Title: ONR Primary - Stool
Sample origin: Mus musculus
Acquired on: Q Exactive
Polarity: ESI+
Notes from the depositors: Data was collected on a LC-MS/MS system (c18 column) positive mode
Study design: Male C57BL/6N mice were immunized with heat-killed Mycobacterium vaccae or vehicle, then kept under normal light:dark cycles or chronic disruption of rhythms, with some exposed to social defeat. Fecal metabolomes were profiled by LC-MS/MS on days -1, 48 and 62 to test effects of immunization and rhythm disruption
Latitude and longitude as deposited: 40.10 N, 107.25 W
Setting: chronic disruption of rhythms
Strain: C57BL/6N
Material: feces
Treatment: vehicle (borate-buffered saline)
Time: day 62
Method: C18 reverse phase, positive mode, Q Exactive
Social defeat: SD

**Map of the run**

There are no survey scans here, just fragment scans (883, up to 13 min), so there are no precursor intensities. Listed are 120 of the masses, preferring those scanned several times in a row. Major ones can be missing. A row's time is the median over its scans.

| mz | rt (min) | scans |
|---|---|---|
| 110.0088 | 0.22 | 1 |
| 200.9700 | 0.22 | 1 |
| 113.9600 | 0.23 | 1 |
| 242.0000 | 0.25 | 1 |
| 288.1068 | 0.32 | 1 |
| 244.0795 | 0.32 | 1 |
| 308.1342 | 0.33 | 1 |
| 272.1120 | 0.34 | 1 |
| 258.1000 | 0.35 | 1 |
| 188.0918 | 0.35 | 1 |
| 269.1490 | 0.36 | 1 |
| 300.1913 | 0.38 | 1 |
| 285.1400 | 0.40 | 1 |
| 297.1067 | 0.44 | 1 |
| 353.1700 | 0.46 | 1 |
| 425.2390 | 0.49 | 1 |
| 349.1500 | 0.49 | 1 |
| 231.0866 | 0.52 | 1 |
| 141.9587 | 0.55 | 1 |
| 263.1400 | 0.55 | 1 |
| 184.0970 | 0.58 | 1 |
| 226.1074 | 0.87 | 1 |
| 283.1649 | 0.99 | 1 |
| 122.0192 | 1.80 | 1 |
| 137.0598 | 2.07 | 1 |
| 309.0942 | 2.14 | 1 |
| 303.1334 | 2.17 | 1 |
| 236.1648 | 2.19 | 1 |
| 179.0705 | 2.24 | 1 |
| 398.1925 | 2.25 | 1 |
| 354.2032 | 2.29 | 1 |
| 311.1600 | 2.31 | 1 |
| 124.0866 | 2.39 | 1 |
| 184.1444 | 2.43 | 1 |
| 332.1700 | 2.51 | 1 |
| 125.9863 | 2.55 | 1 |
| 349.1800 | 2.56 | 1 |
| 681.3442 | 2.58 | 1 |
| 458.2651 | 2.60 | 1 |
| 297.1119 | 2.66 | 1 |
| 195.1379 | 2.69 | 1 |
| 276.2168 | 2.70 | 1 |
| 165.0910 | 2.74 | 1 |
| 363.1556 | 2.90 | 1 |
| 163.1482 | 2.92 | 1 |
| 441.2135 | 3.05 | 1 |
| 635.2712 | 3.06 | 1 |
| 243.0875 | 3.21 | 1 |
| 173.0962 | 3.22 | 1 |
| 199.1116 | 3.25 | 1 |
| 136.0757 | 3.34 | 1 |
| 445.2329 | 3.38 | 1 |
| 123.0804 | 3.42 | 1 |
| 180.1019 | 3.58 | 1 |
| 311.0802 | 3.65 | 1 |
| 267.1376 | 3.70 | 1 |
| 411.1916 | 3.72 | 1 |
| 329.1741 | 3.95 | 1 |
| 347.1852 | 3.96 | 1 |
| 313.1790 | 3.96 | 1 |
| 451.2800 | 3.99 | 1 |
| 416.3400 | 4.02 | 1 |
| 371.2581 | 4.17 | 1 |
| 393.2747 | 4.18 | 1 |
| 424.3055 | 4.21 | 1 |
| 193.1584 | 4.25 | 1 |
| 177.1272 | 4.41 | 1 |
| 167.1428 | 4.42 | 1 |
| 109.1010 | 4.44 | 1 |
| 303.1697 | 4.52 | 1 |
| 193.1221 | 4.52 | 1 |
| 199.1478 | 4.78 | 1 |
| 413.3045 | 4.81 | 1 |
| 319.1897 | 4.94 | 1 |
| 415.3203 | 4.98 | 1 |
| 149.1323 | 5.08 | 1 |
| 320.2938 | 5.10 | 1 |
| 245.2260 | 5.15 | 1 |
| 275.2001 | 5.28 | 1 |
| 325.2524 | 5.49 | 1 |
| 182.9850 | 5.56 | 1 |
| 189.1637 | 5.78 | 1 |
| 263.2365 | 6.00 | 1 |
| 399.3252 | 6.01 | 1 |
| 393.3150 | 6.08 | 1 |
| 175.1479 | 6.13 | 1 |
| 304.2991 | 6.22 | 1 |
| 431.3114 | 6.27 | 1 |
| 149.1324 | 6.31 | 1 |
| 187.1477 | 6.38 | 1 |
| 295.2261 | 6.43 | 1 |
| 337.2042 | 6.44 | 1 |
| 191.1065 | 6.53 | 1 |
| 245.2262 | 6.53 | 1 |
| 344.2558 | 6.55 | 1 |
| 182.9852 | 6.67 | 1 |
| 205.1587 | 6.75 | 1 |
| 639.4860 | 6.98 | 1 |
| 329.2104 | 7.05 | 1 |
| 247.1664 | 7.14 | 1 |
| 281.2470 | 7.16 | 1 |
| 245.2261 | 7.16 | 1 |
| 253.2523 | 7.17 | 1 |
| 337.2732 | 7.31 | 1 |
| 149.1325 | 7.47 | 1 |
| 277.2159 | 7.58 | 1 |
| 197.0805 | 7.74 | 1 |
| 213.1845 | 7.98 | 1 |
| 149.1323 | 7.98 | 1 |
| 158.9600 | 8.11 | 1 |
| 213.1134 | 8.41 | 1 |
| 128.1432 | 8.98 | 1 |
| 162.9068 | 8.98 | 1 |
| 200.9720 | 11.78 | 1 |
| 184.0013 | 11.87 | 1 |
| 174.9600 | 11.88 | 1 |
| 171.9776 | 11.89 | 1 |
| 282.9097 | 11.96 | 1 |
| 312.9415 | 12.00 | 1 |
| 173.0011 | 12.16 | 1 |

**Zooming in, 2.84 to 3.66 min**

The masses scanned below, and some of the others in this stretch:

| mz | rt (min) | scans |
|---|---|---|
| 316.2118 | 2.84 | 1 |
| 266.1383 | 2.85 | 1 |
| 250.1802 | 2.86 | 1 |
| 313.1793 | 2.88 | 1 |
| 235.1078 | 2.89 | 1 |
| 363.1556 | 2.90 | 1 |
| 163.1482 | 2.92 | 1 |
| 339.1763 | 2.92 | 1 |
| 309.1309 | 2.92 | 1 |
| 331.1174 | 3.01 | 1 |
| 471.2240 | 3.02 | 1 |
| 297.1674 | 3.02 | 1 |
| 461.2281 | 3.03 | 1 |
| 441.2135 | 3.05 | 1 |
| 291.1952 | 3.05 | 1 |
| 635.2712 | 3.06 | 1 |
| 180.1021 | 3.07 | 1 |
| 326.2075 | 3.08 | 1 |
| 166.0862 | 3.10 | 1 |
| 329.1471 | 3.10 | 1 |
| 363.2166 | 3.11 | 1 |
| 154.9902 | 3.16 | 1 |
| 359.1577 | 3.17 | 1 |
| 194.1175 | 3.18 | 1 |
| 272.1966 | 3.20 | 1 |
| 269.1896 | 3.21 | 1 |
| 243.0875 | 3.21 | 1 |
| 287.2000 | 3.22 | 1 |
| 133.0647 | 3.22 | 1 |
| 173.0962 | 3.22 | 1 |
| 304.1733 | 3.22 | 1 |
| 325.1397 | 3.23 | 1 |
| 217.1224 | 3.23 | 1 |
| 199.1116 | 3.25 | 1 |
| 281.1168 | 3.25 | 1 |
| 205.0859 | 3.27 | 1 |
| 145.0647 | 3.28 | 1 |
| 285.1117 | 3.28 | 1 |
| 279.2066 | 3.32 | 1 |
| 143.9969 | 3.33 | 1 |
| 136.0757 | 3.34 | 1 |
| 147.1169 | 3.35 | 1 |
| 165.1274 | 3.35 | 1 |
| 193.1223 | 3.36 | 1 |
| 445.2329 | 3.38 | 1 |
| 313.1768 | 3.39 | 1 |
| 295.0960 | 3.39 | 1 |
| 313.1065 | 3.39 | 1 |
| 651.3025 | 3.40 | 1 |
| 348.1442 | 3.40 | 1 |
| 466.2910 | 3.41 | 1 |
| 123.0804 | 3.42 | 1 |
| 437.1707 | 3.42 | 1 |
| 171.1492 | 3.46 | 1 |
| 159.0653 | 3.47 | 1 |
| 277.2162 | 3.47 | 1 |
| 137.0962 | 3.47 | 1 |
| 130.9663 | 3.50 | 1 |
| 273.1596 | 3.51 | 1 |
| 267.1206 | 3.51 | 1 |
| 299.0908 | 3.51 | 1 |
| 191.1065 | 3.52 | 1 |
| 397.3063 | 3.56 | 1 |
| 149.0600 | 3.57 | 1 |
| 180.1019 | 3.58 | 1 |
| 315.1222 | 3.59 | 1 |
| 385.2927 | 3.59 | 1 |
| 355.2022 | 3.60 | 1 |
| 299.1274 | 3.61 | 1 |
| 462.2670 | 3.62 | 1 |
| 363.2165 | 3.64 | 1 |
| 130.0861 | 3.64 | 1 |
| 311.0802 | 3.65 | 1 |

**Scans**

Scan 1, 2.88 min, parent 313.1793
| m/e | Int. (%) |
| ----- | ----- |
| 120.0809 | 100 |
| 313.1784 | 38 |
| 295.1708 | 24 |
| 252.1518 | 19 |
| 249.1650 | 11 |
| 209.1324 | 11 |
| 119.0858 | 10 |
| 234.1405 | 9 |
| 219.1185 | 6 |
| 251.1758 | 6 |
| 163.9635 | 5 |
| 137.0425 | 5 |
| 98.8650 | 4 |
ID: By mass alone: 120.0809 C8H10N+, 119.0858 C9H11+. Often a marker: 120.0809 (phenylalanine immonium); isomers are possible. No formula scored well. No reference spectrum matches.

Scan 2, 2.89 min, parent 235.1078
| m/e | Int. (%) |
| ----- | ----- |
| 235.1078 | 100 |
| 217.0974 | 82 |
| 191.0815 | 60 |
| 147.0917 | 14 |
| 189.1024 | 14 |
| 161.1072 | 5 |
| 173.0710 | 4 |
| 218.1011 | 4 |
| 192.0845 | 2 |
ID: Losses from the precursor: H2O to 217.0974, CH2O2 to 189.1024. Peaks explained: 217.0974 C12H13N2O2+, 191.0815 C10H11N2O2+, 189.1024 C11H13N2O+, 147.0917 C9H11N2+. [M+H]+ of C12H14N2O3; best candidate, uncertain: 4-(2-hydroxyethyl)-6,7-dimethyl-1H-quinoxaline-2,3-dione, Cc1cc2[nH]c(=O)c(=O)n(CCO)c2cc1C.
Structure candidates for C12H14N2O3 [M+H]+, most likely first: 4-(2-hydroxyethyl)-6,7-dimethyl-1H-quinoxaline-2,3-dione, Cc1cc2[nH]c(=O)c(=O)n(CCO)c2cc1C: 0.56 | other: 0.44

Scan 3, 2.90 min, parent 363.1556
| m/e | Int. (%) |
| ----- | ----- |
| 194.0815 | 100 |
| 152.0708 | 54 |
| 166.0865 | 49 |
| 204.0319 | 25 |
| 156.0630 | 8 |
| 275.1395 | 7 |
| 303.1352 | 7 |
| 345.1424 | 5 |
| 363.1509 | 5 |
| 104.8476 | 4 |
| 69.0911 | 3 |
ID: Assigned ions: 303.1352 C16H19N2O4+, 275.1395 C15H19N2O3+, 194.0815 C10H12NO3+, 166.0865 C9H12NO2+, 152.0708 C8H10NO2+. Ion formula probably C18H23N2O6+.

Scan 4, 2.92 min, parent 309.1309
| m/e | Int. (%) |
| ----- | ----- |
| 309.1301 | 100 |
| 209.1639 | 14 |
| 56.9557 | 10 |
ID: Ion formula probably C12H25N2O3S2+. A better scan would help confirm this.

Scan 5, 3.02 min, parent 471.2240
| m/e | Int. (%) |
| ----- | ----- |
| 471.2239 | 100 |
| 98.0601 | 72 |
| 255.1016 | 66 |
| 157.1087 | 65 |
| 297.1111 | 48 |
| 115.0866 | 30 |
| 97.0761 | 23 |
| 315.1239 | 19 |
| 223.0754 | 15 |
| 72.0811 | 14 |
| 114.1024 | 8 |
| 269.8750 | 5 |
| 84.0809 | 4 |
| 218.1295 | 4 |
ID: By mass alone: 157.1087 C6H13N4O+, 115.0866 C5H11N2O+, 98.0601 C5H8NO+, 97.0761 C5H9N2+, 72.0811 C4H10N+. Tentative formulas, best first: C24H31N4O6+, score 0.11. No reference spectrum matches.

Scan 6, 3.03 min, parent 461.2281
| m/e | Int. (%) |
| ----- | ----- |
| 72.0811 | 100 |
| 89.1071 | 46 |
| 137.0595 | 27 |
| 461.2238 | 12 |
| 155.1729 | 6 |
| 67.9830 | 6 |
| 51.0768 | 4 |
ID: Tentative formulas, best first: C24H33N2O7+, score 0.50. If C24H33N2O7+: fragments: 89.1071 C4H13N2+, 72.0811 C4H10N+. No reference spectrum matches.

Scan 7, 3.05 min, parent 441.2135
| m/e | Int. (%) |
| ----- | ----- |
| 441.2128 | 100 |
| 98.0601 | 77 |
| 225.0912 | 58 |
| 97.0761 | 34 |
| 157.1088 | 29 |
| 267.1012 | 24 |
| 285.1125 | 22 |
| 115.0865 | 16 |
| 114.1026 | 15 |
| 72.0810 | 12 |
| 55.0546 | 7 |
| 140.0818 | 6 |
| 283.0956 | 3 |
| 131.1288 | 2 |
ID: Fragments: 225.0912 C15H13O2+, 98.0601 C5H8NO+. C23H29N4O5+; most likely C23H28N4O5 as [M+H]+. No structure assigned.
Structure candidates for C23H28N4O5 [M+H]+, most likely first: N=C(N)NCCCCNC(=O)C1c2cc(CCC(=O)O)ccc2OC1c1ccc(O)cc1 (in silico): 0.13 | N=C(N)NCCCCNC(=O)C1C(c2ccc(O)cc2)C(C(=O)O)C1c1ccc(O)cc1 (in silico): 0.03 | other: 0.84

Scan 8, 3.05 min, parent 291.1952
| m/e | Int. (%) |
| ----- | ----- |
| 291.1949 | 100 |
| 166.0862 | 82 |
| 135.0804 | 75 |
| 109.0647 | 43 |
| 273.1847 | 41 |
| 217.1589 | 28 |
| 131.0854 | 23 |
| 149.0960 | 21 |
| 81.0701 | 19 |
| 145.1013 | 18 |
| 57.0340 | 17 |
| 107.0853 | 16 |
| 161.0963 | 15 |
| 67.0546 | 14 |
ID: Losses from the precursor: H2O to 273.1847. Peaks explained: 135.0804 C9H11O+, 109.0647 C7H9O+. The ion is C18H27O3+.

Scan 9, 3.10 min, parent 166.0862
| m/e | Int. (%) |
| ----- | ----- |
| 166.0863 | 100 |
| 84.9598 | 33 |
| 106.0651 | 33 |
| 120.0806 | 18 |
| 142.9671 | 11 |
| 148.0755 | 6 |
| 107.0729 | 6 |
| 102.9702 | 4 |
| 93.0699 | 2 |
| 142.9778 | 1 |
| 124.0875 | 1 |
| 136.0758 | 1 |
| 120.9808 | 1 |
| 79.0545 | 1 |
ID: Losses from the precursor: H2O to 148.0755, CH2O2 to 120.0806, C2H4O2 to 106.0651. Fragment formulas: 148.0755 C9H10NO+, 120.0806 C8H10N+, 106.0651 C7H8N+. C9H12NO2+; most likely C9H11NO2 as [M+H]+. No structure assigned.
Structure candidates for C9H11NO2 [M+H]+, most likely first: 3-(4-Aminophenyl)propionic acid, Nc1ccc(CCC(=O)O)cc1: 0.42 | 3-(3-aminophenyl)propanoic acid, Nc1cccc(CCC(=O)O)c1: 0.03 | other: 0.55

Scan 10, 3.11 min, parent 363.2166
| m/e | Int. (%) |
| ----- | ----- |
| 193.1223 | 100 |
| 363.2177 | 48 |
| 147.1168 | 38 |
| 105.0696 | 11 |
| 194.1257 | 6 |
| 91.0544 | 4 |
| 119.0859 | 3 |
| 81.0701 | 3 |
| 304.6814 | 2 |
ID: Assigned product ions: 193.1223 C12H17O2+, 147.1168 C11H15+. C21H31O5+; most likely C21H30O5 as [M+H]+. No structure assigned.

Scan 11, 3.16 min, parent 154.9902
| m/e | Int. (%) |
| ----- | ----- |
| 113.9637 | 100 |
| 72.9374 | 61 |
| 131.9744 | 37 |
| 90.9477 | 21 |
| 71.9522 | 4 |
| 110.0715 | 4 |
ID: Likely inorganic or metal-containing ion.

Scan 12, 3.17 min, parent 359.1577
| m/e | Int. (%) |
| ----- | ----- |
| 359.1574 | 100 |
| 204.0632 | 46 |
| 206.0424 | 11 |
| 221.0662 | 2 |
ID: Ion formula probably C17H24N2NaO5+. A better scan would help confirm this.

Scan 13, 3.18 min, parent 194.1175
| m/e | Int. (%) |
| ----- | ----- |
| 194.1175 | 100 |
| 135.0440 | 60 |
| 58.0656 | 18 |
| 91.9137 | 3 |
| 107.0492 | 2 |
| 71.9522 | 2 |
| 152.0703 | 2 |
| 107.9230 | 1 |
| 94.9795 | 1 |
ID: Losses from the precursor: C3H9N to 135.0440. Fragment formulas: 135.0440 C8H7O2+, 58.0656 C3H8N+. [M]+ of C11H16NO2; best candidate, uncertain: (4-carboxyphenyl)methyl-trimethylazanium, C[N+](C)(C)Cc1ccc(C(=O)O)cc1.
Structure candidates for C11H16NO2 [M]+, most likely first: (4-carboxyphenyl)methyl-trimethylazanium, C[N+](C)(C)Cc1ccc(C(=O)O)cc1: 0.58 | (3-carboxyphenyl)methyl-trimethylazanium, C[N+](C)(C)Cc1cccc(C(=O)O)c1: 0.06 | other: 0.36

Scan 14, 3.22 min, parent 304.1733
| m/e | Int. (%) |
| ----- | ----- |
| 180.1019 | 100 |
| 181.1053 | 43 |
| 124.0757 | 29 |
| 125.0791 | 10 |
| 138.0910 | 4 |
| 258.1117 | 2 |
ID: The ion is C17H23N2O3+. The selected precursor is its M+1 isotope peak.

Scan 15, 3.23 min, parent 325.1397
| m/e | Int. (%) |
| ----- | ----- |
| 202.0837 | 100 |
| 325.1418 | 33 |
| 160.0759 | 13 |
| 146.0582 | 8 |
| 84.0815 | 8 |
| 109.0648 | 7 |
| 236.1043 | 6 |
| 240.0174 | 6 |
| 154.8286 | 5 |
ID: By mass alone: 109.0648 C7H9O+, 84.0815 C5H10N+. Tentative formulas, best first: C15H21N2O6+, score 0.23. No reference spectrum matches.

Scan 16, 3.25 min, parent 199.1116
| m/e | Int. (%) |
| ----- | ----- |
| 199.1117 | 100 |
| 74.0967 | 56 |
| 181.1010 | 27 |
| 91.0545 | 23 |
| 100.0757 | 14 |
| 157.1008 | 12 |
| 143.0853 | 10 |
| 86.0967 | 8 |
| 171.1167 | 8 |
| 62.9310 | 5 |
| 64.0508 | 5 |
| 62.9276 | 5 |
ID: Losses from the precursor: H2O to 181.1010, CO to 171.1167, C2H2O to 157.1008. By mass alone: 171.1167 C13H15+, 157.1008 C12H13+, 143.0853 C11H11+, 91.0545 C7H7+, 74.0967 C4H12N+. Often a marker: 91.0545 (benzyl or tropylium); isomers are possible. No formula scored well. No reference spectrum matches.

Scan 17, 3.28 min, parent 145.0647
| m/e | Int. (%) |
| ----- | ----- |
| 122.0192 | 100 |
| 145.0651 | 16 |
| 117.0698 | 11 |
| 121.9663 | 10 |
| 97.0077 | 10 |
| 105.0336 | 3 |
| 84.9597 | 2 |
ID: Losses from the precursor: CO to 117.0698. The ion is C10H9O+. A better scan would help confirm this. Much of the strong signal is not assigned to this ion.

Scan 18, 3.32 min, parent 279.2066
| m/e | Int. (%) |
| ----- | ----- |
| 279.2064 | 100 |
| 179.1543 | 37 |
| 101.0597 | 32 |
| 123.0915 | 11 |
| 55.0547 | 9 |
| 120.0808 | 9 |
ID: Peaks explained: 179.1543 C11H19N2+, 123.0915 C7H11N2+, 101.0597 C5H9O2+. Ion formula probably C16H27N2O2+.

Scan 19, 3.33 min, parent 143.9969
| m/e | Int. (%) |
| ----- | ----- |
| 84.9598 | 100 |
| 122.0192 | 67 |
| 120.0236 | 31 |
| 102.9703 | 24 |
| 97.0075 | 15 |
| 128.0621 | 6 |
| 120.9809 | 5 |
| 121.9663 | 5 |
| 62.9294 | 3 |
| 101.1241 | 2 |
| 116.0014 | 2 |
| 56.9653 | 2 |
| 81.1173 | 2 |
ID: Likely inorganic or metal-containing ion. A better scan would help confirm this.

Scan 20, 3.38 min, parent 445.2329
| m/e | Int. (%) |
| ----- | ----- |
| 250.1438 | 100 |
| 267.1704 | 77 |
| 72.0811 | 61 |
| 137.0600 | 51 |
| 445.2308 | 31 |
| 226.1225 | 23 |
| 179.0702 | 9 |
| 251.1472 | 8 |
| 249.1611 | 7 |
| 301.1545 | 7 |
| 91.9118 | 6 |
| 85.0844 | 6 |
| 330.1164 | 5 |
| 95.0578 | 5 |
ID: Assigned product ions: 267.1704 C14H23N2O3+, 250.1438 C14H20NO3+, 226.1225 C15H16NO+, 179.0702 C10H11O3+, 137.0600 C8H9O2+, 72.0811 C4H10N+. [M+H]+ of C24H32N2O6; best candidate, uncertain: JBIR-94, COc1cc(CCC(=O)NCCCCNC(=O)CCc2ccc(O)c(OC)c2)ccc1O. Class: Phenols.
Structure candidates for C24H32N2O6 [M+H]+, most likely first: JBIR-94, COc1cc(CCC(=O)NCCCCNC(=O)CCc2ccc(O)c(OC)c2)ccc1O: 0.69 | other: 0.31

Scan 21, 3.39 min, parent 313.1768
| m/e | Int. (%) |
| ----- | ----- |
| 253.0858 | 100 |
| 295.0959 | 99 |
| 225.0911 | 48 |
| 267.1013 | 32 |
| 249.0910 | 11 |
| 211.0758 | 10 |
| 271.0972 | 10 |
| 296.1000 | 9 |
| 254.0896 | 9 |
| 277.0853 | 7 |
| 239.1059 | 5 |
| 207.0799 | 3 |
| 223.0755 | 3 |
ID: Likely metal adduct ion.

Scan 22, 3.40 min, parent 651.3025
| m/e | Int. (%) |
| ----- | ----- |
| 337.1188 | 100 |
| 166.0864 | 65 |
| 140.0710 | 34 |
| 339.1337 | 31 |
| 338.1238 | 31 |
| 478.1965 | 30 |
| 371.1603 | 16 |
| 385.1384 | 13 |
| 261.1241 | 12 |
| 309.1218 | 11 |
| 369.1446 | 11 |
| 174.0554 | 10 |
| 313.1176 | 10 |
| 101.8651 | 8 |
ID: Assigned ions: 337.1188 C19H17N2O4+, 166.0864 C9H12NO2+. C34H43N4O9+; most likely C34H42N4O9 as [M+H]+. No structure assigned.

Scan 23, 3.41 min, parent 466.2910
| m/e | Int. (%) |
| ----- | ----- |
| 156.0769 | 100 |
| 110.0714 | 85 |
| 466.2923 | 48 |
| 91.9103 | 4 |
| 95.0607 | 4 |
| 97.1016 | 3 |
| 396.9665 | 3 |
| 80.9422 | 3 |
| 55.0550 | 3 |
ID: Fragments: 156.0769 C6H10N3O2+, 110.0714 C5H8N3+, 95.0607 C5H7N2+. Ion formula probably C24H40N3O6+. Class: Carboxylic acids and derivatives.

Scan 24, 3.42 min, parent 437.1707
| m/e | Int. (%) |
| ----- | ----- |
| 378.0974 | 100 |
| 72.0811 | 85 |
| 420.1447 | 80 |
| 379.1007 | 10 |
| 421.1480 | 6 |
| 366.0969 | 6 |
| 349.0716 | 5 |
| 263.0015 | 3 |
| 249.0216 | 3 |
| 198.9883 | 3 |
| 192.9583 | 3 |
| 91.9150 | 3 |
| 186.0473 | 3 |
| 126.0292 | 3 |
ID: Losses from the precursor: NH3 to 420.1447, C3H9N to 378.0974. Assigned ions: 420.1447 C24H22NO6+, 378.0974 C21H16NO6+, 366.0969 C20H16NO6+, 72.0811 C4H10N+. Ion formula probably C24H25N2O6+.

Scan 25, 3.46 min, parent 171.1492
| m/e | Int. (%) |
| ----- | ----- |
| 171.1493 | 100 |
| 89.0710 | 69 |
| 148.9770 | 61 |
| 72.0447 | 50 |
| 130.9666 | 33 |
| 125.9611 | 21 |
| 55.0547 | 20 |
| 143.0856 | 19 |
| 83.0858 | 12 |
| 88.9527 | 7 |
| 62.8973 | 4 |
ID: Fragments: 89.0710 C3H9N2O+, 83.0858 C6H11+, 72.0447 C3H6NO+, 55.0547 C4H7+. [M+H]+ of C9H18N2O; a weak lead is 3-Cyclohexyl-1,1-dimethylurea, CN(C)C(=O)NC1CCCCC1 or something close to it.
Structure candidates for C9H18N2O [M+H]+, most likely first: 3-Cyclohexyl-1,1-dimethylurea, CN(C)C(=O)NC1CCCCC1: 0.46 | other: 0.54

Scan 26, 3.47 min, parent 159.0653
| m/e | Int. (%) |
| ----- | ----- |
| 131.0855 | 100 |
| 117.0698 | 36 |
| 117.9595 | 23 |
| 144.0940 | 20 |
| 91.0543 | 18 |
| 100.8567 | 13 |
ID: Ion formula probably C7H11O4+. A better scan would help confirm this.

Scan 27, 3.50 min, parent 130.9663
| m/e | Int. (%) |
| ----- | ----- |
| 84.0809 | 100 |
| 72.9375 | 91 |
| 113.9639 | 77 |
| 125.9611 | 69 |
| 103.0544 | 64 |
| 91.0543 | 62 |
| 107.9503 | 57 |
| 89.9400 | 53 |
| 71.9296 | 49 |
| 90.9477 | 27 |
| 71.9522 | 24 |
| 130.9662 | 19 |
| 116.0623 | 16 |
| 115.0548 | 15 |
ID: Likely inorganic or metal-containing ion.

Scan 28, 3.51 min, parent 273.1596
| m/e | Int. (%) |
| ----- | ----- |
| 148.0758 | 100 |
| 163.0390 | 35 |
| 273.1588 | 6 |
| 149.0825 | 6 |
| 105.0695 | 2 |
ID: Ion formula probably C16H21N2O2+. A better scan would help confirm this.

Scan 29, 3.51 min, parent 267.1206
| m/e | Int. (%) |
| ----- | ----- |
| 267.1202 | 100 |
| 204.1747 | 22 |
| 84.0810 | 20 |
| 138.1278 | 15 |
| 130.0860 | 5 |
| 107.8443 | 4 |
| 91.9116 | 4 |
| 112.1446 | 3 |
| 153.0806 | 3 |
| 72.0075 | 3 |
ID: By mass alone: 84.0810 C5H10N+, 72.0075 C2H2NO2+. Often a marker: 84.0810 (lysine or pipecolate immonium); isomers are possible. No formula scored well. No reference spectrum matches.

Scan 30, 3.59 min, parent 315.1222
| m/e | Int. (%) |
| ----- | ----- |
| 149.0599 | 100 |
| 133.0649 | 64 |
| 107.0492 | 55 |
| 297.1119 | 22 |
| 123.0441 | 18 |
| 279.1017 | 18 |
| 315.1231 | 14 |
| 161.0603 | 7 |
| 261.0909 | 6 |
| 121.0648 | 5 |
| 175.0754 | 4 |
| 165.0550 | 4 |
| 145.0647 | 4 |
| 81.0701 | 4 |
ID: Losses from the precursor: H2O to 297.1119, 2 H2O to 279.1017. Assigned ions: 149.0599 C9H9O2+, 133.0649 C9H9O+, 107.0492 C7H7O+. C18H19O5+; most likely C18H18O5 as [M+H]+. No structure assigned. Class: Furanoid lignans.
Structure candidates for C18H18O5 [M+H]+, most likely first: 4-Hydroxyenterolactone, O=C1OCC(Cc2cccc(O)c2)C1Cc1ccc(O)c(O)c1: 0.23 | 4'-Hydroxyenterolactone, O=C1OCC(Cc2ccc(O)c(O)c2)C1Cc1cccc(O)c1: 0.20 | 5-Hydroxyenterolactone, O=C1OCC(Cc2cccc(O)c2)C1Cc1cc(O)cc(O)c1: 0.06 | 2'-Hydroxyenterolactone, O=C1OCC(Cc2cccc(O)c2O)C1Cc1cccc(O)c1: 0.05 | other: 0.46

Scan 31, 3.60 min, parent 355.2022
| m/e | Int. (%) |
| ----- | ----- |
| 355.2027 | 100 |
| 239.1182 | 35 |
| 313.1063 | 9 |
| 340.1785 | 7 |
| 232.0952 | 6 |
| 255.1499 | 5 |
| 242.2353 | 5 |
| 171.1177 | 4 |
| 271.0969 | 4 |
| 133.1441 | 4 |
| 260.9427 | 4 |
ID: By mass alone: 133.1441 C5H17N4+. Tentative formulas, best first: C21H27N2O3+, score 0.17. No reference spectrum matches.

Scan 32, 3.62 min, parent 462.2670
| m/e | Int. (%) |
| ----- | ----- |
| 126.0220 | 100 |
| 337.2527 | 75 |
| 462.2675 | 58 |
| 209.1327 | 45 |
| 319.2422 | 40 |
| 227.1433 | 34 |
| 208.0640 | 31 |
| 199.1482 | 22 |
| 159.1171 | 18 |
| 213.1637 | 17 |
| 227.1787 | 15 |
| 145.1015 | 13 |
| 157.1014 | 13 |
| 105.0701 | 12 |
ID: Fragment formulas: 337.2527 C24H33O+, 319.2422 C24H31+, 209.1327 C16H17+, 126.0220 C2H8NO3S+. Ion formula probably C26H40NO4S+.

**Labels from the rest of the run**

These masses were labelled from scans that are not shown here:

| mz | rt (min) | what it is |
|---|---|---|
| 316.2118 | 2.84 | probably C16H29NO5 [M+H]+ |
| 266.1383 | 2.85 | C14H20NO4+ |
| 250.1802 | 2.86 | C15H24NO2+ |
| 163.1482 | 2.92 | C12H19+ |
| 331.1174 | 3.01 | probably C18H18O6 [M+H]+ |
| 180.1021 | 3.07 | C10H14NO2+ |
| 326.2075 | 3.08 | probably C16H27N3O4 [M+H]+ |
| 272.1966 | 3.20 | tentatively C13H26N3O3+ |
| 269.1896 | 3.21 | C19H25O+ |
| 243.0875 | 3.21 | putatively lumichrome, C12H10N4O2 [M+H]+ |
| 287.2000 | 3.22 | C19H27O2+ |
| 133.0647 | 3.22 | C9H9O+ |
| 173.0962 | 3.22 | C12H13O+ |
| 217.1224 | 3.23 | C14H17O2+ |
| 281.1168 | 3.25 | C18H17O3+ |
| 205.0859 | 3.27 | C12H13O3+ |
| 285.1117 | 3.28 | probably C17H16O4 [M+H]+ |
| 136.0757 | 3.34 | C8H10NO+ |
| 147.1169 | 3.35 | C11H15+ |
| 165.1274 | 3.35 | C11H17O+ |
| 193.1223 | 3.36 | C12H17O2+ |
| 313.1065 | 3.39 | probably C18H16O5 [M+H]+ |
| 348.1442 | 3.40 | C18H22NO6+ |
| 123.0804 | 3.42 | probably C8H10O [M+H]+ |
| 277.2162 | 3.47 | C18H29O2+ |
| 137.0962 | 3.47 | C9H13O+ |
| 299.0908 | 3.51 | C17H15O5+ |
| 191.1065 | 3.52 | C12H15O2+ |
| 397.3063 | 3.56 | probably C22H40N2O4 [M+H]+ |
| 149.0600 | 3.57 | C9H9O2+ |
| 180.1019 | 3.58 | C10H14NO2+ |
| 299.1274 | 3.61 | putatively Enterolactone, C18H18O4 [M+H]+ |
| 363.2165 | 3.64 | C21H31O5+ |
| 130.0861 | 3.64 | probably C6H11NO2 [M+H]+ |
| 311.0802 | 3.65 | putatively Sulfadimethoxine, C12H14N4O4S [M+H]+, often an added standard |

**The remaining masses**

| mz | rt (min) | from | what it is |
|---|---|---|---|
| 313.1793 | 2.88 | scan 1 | unknown |
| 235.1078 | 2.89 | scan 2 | tentatively 4-(2-hydroxyethyl)-6,7-dimethyl-1H-quinoxaline-2,3-dione, C12H14N2O3 [M+H]+ |
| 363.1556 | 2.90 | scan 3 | tentatively C18H23N2O6+ |
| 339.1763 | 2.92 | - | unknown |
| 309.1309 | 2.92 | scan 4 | tentatively C12H25N2O3S2+ |
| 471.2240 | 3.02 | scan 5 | unknown |
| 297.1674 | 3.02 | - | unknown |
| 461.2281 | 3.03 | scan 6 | unknown |
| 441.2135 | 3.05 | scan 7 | probably C23H28N4O5 [M+H]+ |
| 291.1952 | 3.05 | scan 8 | C18H27O3+ |
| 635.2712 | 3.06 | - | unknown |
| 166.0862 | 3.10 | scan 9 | probably C9H11NO2 [M+H]+ |
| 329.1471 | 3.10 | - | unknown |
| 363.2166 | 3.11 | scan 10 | probably C21H30O5 [M+H]+ |
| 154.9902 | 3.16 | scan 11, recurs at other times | probably an inorganic or metal-containing ion (perhaps background, or a peak's tail) |
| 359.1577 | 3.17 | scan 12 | tentatively C17H24N2NaO5+ |
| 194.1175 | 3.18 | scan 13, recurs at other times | tentatively (4-carboxyphenyl)methyl-trimethylazanium, C11H16NO2 [M]+, usually a lab contaminant (perhaps background, or a peak's tail) |
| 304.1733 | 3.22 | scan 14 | perhaps an isotope peak of C17H23N2O3+ |
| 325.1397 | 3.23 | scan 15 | unknown |
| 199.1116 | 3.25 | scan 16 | unknown |
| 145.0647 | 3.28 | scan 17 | probably C10H9O+ (the spectrum may be mixed) |
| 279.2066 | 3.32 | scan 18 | tentatively C16H27N2O2+ |
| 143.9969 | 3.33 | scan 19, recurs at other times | probably an inorganic or metal-containing ion (perhaps background, or a peak's tail) |
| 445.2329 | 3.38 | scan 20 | tentatively JBIR-94, C24H32N2O6 [M+H]+ |
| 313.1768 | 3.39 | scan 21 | probably a metal adduct ion |
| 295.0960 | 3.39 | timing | probably [M+H-H2O]+ of the molecule that gives 313.1065 (C18H16O5) |
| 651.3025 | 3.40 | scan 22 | probably C34H42N4O9 [M+H]+ |
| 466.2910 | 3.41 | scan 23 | tentatively C24H40N3O6+ |
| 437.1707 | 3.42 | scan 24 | tentatively C24H25N2O6+ |
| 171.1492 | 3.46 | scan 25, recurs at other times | tentatively 3-Cyclohexyl-1,1-dimethylurea or an isomer, C9H18N2O [M+H]+ (perhaps background, or a peak's tail) |
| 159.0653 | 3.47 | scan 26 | tentatively C7H11O4+ |
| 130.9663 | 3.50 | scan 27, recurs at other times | probably an inorganic or metal-containing ion (perhaps background, or a peak's tail) |
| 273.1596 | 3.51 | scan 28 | tentatively C16H21N2O2+ |
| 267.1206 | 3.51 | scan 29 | unknown |
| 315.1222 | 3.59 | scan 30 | probably C18H18O5 [M+H]+ |
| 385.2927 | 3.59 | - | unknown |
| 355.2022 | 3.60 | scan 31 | unknown |
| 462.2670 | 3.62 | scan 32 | tentatively C26H40NO4S+ |

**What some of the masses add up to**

- At 3.39 min, 2 masses probably come from one molecule, C18H16O5: 313.1065 [M+H]+ and 295.0960 [M+H-H2O]+.